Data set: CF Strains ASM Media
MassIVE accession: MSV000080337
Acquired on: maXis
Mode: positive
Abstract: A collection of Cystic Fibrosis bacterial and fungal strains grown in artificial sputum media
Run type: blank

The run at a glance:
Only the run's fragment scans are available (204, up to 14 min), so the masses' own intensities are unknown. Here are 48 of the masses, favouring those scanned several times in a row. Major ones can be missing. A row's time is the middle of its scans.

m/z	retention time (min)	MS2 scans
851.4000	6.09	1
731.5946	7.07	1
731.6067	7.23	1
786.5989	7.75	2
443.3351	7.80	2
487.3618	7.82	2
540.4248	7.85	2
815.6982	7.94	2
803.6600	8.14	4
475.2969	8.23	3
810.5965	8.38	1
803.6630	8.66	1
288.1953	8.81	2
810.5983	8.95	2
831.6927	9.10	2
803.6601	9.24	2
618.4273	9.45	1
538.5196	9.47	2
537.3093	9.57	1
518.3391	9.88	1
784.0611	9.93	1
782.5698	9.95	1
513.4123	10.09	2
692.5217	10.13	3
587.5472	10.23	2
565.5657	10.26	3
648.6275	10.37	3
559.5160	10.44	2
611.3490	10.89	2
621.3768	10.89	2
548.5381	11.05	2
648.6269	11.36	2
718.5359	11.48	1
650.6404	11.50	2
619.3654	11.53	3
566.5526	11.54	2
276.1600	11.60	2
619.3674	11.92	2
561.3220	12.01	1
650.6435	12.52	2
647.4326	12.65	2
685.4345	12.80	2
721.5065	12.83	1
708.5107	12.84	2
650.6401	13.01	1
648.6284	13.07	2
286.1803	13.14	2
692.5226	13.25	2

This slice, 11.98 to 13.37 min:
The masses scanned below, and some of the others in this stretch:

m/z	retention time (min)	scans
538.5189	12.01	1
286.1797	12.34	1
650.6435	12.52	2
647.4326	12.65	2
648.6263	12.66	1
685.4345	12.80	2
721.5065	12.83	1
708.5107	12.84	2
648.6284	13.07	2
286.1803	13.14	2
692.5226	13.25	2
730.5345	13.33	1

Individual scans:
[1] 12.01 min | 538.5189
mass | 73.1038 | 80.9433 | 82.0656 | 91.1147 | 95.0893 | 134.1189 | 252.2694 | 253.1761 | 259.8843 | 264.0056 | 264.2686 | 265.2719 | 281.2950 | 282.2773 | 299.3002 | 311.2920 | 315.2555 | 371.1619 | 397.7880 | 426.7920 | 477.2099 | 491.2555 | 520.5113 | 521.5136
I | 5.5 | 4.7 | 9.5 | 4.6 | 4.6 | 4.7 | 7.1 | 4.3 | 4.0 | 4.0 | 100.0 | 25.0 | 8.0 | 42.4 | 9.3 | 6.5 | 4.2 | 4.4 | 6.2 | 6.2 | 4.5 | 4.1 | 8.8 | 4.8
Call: Lipid: Cer 18:1;O2/16:0 (C34H67NO3, [M+H]+).
Annotated peaks: 520.5113 C34H66NO2+; 311.2920 C20H39O2+; 282.2773 C18H36NO+; 264.2686 C18H34N+; 252.2694 C17H34N+; 134.1189 C6H16NO2+; 82.0656 C5H8N+

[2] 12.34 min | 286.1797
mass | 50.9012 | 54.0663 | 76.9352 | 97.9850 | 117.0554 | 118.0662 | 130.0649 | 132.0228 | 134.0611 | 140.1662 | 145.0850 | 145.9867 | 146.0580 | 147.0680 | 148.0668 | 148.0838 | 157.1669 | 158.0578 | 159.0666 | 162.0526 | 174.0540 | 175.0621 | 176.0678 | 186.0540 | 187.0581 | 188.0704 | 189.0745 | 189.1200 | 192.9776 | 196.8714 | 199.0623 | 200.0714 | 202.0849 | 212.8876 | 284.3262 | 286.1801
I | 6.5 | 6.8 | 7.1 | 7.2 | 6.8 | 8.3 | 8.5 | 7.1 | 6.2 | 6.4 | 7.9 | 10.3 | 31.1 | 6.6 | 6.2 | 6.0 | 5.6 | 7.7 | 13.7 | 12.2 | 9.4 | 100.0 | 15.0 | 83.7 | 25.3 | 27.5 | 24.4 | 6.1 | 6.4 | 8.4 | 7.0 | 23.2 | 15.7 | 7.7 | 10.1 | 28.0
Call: C18H24NO2+; most likely C18H23NO2 as [M+H]+. No structure assigned. (p = 0.91). Likely class: Quinolines and derivatives.
Annotated peaks: 286.1801 C18H24NO2+ precursor; 202.0849 C12H12NO2+; 200.0714 C12H10NO2+; 188.0704 C11H10NO2+; 186.0540 C11H8NO2+; 174.0540 C10H8NO2+; 134.0611 C8H8NO+; 130.0649 C9H8N+; 118.0662 C8H8N+

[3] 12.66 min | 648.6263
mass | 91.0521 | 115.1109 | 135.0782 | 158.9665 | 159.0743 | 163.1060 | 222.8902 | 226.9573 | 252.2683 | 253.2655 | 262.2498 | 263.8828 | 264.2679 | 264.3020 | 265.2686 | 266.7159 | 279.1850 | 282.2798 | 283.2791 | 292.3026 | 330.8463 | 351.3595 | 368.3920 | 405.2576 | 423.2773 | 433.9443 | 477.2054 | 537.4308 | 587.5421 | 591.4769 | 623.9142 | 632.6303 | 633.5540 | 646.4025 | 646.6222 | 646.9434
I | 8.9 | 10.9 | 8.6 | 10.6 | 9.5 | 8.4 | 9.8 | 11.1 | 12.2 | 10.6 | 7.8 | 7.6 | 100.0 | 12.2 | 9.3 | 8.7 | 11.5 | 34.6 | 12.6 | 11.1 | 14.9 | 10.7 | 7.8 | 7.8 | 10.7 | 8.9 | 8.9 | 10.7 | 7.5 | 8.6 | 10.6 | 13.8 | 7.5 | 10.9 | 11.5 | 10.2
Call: Cer 18:1;O2/24:1, C42H81NO3, [M+H]+; ceramide by its class-specific fragments.
Annotated peaks: 351.3595 C24H47O+; 282.2798 C18H36NO+; 264.2679 C18H34N+; 252.2683 C17H34N+; 115.1109 C7H15O+

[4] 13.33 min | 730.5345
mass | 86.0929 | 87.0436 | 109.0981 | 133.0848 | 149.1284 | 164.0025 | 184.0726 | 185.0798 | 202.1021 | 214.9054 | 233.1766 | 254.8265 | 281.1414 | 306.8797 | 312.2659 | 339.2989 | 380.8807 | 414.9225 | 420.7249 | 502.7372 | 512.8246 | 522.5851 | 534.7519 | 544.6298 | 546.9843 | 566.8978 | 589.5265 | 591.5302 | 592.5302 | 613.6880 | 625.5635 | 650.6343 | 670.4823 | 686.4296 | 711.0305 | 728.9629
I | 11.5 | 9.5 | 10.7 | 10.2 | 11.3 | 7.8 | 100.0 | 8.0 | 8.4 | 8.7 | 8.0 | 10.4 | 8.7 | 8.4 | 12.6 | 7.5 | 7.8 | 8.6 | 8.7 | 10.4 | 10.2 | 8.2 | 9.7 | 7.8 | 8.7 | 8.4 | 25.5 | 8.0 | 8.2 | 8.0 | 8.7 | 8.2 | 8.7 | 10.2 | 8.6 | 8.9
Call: Level 3: PC 32:2 | C40H76NO8P | [M+H]+.
Annotated peaks: 670.4823 C37H69NO7P+; 592.5302 C37H70NO4+; 233.1766 C12H25O4+; 185.0798 C9H13O4+; 184.0726 C5H15NO4P+; 87.0436 C4H7O2+

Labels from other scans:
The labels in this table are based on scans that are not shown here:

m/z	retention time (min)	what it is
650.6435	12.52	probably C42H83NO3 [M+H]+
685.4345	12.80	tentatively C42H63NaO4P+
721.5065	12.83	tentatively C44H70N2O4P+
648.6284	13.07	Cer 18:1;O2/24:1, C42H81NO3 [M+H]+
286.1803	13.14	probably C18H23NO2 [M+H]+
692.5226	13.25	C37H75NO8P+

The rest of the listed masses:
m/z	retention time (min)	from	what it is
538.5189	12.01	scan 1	Cer 18:1;O2/16:0, C34H67NO3 [M+H]+
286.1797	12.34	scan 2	probably C18H23NO2 [M+H]+
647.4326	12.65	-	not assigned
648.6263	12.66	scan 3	Cer 18:1;O2/24:1, C42H81NO3 [M+H]+
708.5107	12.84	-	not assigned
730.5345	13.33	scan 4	PC 32:2, C40H76NO8P [M+H]+